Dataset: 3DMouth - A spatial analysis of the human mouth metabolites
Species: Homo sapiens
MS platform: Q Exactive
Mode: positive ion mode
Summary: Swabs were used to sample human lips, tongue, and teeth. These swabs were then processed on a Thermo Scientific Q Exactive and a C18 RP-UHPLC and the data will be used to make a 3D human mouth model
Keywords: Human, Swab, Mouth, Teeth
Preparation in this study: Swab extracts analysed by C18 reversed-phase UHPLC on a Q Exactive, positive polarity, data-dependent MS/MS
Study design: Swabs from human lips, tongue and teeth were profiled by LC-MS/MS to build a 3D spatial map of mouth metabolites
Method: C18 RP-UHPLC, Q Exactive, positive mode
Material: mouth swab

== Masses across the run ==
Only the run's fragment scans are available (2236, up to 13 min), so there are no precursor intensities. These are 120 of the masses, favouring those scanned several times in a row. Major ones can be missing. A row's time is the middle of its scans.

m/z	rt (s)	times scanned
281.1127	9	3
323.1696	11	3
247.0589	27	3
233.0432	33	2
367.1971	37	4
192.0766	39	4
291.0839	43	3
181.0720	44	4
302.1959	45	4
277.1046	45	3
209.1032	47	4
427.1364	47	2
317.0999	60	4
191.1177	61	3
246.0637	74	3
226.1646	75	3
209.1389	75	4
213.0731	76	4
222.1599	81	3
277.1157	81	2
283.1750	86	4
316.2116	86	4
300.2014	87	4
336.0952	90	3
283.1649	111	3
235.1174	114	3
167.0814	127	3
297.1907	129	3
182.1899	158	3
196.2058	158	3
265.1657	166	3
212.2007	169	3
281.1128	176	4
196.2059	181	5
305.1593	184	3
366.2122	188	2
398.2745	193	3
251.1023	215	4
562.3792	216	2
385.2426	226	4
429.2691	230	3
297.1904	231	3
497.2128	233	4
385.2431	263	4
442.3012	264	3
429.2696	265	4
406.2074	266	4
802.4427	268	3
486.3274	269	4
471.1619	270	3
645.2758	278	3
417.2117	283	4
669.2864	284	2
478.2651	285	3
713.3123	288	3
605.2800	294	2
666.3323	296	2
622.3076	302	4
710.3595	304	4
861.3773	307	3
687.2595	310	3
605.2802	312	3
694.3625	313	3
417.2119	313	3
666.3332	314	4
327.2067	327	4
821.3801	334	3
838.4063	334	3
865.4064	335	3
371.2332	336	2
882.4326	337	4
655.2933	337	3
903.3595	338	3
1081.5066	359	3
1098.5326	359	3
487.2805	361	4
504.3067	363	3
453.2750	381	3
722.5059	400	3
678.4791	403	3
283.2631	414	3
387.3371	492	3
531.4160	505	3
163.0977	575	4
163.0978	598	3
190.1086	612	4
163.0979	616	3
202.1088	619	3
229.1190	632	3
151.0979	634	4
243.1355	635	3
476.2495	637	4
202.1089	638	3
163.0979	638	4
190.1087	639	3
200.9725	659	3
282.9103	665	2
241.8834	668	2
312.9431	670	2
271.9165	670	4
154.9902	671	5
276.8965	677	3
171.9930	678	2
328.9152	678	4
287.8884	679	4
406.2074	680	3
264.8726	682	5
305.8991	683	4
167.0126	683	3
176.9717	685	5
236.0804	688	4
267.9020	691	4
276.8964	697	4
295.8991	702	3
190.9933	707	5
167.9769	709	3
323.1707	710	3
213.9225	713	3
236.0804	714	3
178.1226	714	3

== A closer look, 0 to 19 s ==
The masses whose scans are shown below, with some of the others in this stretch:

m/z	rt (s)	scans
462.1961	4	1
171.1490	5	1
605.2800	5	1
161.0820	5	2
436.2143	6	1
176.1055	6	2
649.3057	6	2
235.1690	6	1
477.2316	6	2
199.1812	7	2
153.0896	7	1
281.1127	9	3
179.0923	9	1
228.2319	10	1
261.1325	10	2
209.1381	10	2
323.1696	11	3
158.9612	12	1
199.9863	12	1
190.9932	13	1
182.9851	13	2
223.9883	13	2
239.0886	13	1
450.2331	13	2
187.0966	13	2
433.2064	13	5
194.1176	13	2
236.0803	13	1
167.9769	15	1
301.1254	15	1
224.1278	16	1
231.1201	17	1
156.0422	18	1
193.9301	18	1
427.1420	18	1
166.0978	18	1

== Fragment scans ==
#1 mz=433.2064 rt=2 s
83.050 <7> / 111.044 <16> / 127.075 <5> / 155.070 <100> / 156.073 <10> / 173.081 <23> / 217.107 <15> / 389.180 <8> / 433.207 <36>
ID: Tentatively 1,4,7,14,17,20-hexaoxacyclohexacosane-8,13,21,26-tetrone, O=C1CCCCC(=O)OCCOCCOC(=O)CCCCC(=O)OCCOCCO1 (C20H32O10, [M+H]+). Likely class: Carboxylic acids and derivatives.
Structure candidates for C20H32O10 [M+H]+, most likely first: 1,4,7,14,17,20-hexaoxacyclohexacosane-8,13,21,26-tetrone, O=C1CCCCC(=O)OCCOCCOC(=O)CCCCC(=O)OCCOCCO1, p=0.67; something else, p=0.33
Assigned peaks: 83.050: C5H7O+; 111.044: C6H7O2+; 127.075: C7H11O2+; 173.081: C8H13O4+; 217.107: C10H17O5+; 389.180: C18H29O9+ loss of C2H4O; 433.207: C20H33O10+ precursor

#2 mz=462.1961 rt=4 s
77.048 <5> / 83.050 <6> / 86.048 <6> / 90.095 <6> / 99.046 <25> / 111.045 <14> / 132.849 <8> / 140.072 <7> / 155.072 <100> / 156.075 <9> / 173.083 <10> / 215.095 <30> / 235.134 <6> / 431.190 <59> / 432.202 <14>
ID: By mass alone: 111.045 C6H7O2+, 99.046 C5H7O2+, 83.050 C5H7O+.

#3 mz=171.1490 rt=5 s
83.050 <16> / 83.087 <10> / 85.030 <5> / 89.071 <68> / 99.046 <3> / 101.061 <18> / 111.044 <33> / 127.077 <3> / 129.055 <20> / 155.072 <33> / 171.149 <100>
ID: Ion formula probably C9H19N2O+.

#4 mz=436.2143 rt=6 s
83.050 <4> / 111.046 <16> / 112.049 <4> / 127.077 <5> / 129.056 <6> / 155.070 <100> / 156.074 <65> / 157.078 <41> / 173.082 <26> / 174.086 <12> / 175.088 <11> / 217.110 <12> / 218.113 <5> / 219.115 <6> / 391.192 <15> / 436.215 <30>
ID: Probably not a sample metabolite as such: magnesium adduct ion, MgC16H34N3O9+.

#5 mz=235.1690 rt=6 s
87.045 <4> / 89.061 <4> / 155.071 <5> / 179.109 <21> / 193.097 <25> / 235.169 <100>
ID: Ion formula C15H23O2+; adduct and structure open. A better scan would help confirm this.

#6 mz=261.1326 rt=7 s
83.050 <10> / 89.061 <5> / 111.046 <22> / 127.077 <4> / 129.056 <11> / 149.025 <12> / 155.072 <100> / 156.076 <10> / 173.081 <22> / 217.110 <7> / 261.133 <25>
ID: Probably not a sample metabolite as such: magnesium adduct ion, MgC12H19N3O2+.

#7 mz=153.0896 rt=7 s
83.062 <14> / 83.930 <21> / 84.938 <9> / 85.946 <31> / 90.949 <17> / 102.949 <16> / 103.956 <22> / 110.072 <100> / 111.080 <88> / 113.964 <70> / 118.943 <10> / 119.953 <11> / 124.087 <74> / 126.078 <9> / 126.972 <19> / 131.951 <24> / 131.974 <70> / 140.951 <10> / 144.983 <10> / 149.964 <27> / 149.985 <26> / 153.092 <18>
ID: Ion formula C9H13O2+; adduct and structure open. Much of the strong signal is not assigned to this ion.

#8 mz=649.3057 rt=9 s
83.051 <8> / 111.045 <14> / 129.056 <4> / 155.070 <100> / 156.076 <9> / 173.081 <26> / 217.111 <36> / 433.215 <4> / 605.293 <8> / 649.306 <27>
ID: Ion formula probably C30H49O15+.
Structure candidates for C30H48O15 [M+H]+, most likely first: O=C1CCCCC(=O)OCCOCCOC(=O)CCCCC(=O)OCCOCCOC(=O)CCCCC(=O)OCCOCCO1 (in silico), p=0.22; something else, p=0.78
Assigned peaks: 83.051: C5H7O+; 111.045: C6H7O2+; 129.056: C6H9O3+; 173.081: C8H13O4+; 649.306: C30H49O15+ precursor

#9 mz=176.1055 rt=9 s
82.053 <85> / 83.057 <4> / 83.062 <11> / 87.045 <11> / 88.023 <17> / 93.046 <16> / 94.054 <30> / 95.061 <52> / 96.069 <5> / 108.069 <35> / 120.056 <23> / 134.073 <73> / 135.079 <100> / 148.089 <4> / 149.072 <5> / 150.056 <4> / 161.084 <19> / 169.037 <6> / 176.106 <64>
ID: By mass alone: 87.045 C4H7O2+, 83.062 C4H7N2+.

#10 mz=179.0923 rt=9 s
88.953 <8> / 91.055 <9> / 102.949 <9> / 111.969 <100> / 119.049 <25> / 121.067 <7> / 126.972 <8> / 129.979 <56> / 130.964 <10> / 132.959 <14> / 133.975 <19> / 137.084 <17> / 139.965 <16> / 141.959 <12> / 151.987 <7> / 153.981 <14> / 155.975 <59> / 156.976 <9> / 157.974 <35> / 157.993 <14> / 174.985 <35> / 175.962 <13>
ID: Ion formula probably C8H11N4O+. A better scan would help confirm this. Much of the strong signal is not assigned to this ion.

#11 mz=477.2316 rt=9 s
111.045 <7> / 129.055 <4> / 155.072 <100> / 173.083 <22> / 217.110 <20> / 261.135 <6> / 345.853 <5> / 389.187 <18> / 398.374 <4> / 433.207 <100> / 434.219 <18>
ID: Ion formula probably C22H37O11+. A better scan would help confirm this. Much of the strong signal is not assigned to this ion.

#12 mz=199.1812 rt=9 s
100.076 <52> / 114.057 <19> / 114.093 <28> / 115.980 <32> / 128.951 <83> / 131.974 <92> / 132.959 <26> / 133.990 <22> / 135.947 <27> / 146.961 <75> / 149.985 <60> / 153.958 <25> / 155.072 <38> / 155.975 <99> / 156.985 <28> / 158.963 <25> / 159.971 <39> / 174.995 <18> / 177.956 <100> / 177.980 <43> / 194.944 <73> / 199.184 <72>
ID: Reads as inorganic or metal-containing ion. A better scan would help confirm this.

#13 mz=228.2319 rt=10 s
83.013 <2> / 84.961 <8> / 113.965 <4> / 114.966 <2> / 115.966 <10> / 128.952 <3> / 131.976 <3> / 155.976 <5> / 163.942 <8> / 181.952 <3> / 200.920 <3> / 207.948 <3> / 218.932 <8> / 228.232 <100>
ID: Ion formula probably C14H30NO+. A better scan would help confirm this.

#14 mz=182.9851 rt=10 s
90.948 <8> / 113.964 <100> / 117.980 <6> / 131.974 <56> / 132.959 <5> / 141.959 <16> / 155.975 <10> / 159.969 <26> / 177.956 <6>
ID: Reads as inorganic or metal-containing ion.

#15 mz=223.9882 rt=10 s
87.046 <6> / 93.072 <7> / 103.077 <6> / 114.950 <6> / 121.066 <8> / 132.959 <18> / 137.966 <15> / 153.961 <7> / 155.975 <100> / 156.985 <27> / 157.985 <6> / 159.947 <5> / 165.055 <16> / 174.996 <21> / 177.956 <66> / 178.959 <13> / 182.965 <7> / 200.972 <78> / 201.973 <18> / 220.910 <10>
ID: Reads as inorganic or metal-containing ion.

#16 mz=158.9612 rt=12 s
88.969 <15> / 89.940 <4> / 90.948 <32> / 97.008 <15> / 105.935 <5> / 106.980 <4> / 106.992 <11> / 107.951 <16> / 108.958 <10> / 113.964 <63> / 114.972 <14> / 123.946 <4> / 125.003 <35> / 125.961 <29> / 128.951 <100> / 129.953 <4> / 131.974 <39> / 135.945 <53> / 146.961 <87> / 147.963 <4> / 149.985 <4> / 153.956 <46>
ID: Reads as inorganic or metal-containing ion.

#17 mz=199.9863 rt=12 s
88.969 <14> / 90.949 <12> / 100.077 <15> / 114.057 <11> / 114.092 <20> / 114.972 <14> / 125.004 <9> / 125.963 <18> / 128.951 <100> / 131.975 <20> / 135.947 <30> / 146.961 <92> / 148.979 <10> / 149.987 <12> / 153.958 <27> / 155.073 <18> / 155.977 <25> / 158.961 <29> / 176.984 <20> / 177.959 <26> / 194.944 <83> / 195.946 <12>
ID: Reads as inorganic or metal-containing ion.

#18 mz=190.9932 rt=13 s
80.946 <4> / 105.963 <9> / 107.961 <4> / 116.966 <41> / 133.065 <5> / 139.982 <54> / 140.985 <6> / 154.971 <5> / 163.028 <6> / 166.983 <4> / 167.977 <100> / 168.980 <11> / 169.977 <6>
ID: Reads as inorganic or metal-containing ion.

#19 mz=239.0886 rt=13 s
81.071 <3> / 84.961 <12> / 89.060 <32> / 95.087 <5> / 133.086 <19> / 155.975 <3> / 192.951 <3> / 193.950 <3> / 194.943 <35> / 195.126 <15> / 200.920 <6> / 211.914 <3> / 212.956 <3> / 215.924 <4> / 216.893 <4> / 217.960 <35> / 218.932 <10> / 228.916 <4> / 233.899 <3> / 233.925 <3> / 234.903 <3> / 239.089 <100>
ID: Ion formula probably C10H16NaO5+. This ion alone may not settle the call.

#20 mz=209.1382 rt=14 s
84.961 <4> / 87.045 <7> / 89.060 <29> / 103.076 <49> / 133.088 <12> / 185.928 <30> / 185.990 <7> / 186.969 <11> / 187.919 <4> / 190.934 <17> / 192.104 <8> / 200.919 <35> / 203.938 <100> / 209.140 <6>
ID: Ion formula C9H21O5+; adduct and structure open. Much of the strong signal is not assigned to this ion.

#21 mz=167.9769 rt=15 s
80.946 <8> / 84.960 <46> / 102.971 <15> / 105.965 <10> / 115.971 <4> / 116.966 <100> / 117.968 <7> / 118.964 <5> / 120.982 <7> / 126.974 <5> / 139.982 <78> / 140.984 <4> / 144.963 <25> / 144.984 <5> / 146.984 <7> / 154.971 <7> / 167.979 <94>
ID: Reads as inorganic or metal-containing ion.

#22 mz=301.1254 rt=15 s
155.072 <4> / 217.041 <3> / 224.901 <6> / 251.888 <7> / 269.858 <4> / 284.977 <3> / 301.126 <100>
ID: Ion formula probably C12H22NaO7+. A better scan would help confirm this.

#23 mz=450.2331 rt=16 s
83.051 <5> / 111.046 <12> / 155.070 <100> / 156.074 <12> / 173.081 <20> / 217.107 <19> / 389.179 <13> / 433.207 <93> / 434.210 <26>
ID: Likely 1,4,7,14,17,20-hexaoxacyclohexacosane-8,13,21,26-tetrone, O=C1CCCCC(=O)OCCOCCOC(=O)CCCCC(=O)OCCOCCO1 (C20H32O10, [M+NH4]+). Likely class: Carboxylic acids and derivatives.
Structure candidates for C20H32O10 [M+NH4]+, most likely first: 1,4,7,14,17,20-hexaoxacyclohexacosane-8,13,21,26-tetrone, O=C1CCCCC(=O)OCCOCCOC(=O)CCCCC(=O)OCCOCCO1, p=0.74; something else, p=0.26
Assigned peaks: 83.051: C5H7O+; 173.081: C8H13O4+; 217.107: C10H17O5+; 389.179: C18H29O9+ loss of C2H7NO; 433.207: C20H33O10+ loss of NH3

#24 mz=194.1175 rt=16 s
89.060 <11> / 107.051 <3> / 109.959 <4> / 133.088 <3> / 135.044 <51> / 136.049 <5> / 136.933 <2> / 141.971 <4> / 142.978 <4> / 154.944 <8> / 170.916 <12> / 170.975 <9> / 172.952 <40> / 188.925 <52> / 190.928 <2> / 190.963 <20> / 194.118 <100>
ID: Ion formula C11H16NO2+; adduct and structure open. A better scan would help confirm this.

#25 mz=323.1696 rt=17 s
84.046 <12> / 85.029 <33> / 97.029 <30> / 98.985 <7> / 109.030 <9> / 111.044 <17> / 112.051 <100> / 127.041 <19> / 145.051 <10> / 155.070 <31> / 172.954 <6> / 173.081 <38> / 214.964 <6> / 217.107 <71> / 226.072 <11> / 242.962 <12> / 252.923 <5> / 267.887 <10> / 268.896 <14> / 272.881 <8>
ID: Ion formula probably C14H27O8+. A better scan would help confirm this.
Assigned peaks: 85.029: C4H5O2+; 97.029: C5H5O2+; 109.030: C6H5O2+; 111.044: C6H7O2+; 173.081: C8H13O4+; 217.107: C10H17O5+

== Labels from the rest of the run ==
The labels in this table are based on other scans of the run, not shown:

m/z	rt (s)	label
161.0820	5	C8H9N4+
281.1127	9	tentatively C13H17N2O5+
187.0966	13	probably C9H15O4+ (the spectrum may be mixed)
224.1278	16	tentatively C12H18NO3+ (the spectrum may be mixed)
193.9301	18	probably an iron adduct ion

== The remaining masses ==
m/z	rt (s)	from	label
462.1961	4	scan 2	unknown
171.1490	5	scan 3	tentatively C9H19N2O+
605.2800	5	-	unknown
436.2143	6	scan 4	probably a magnesium adduct ion
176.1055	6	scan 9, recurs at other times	unknown (perhaps background, or a peak's tail)
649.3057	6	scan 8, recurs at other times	tentatively C30H49O15+ (perhaps background, or a peak's tail)
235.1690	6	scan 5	probably C15H23O2+
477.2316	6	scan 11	tentatively C22H37O11+ (the spectrum may be mixed)
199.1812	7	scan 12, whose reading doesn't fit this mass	unknown
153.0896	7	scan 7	probably C9H13O2+ (the spectrum may be mixed)
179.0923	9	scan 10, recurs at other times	tentatively C8H11N4O+ (the spectrum may be mixed) (perhaps background, or a peak's tail)
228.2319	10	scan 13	tentatively C14H30NO+
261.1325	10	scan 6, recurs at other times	probably a magnesium adduct ion (perhaps background, or a peak's tail)
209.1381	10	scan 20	probably C9H21O5+ (the spectrum may be mixed)
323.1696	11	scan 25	tentatively C14H27O8+
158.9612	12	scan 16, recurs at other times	probably an inorganic or metal-containing ion (perhaps background, or a peak's tail)
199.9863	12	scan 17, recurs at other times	probably an inorganic or metal-containing ion (perhaps background, or a peak's tail)
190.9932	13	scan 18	probably an inorganic or metal-containing ion
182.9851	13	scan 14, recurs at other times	probably an inorganic or metal-containing ion (perhaps background, or a peak's tail)
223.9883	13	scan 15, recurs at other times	probably an inorganic or metal-containing ion (perhaps background, or a peak's tail)
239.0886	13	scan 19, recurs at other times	tentatively C10H16NaO5+ (perhaps background, or a peak's tail)
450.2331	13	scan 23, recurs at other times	likely 1,4,7,14,17,20-hexaoxacyclohexacosane-8,13,21,26-tetrone, C20H32O10 [M+NH4]+, usually a lab contaminant (perhaps background, or a peak's tail)
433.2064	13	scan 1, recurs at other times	tentatively 1,4,7,14,17,20-hexaoxacyclohexacosane-8,13,21,26-tetrone, C20H32O10 [M+H]+, usually a lab contaminant (perhaps background, or a peak's tail)
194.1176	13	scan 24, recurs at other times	probably C11H16NO2+ (perhaps background, or a peak's tail)
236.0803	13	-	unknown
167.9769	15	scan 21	probably an inorganic or metal-containing ion
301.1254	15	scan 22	tentatively C12H22NaO7+
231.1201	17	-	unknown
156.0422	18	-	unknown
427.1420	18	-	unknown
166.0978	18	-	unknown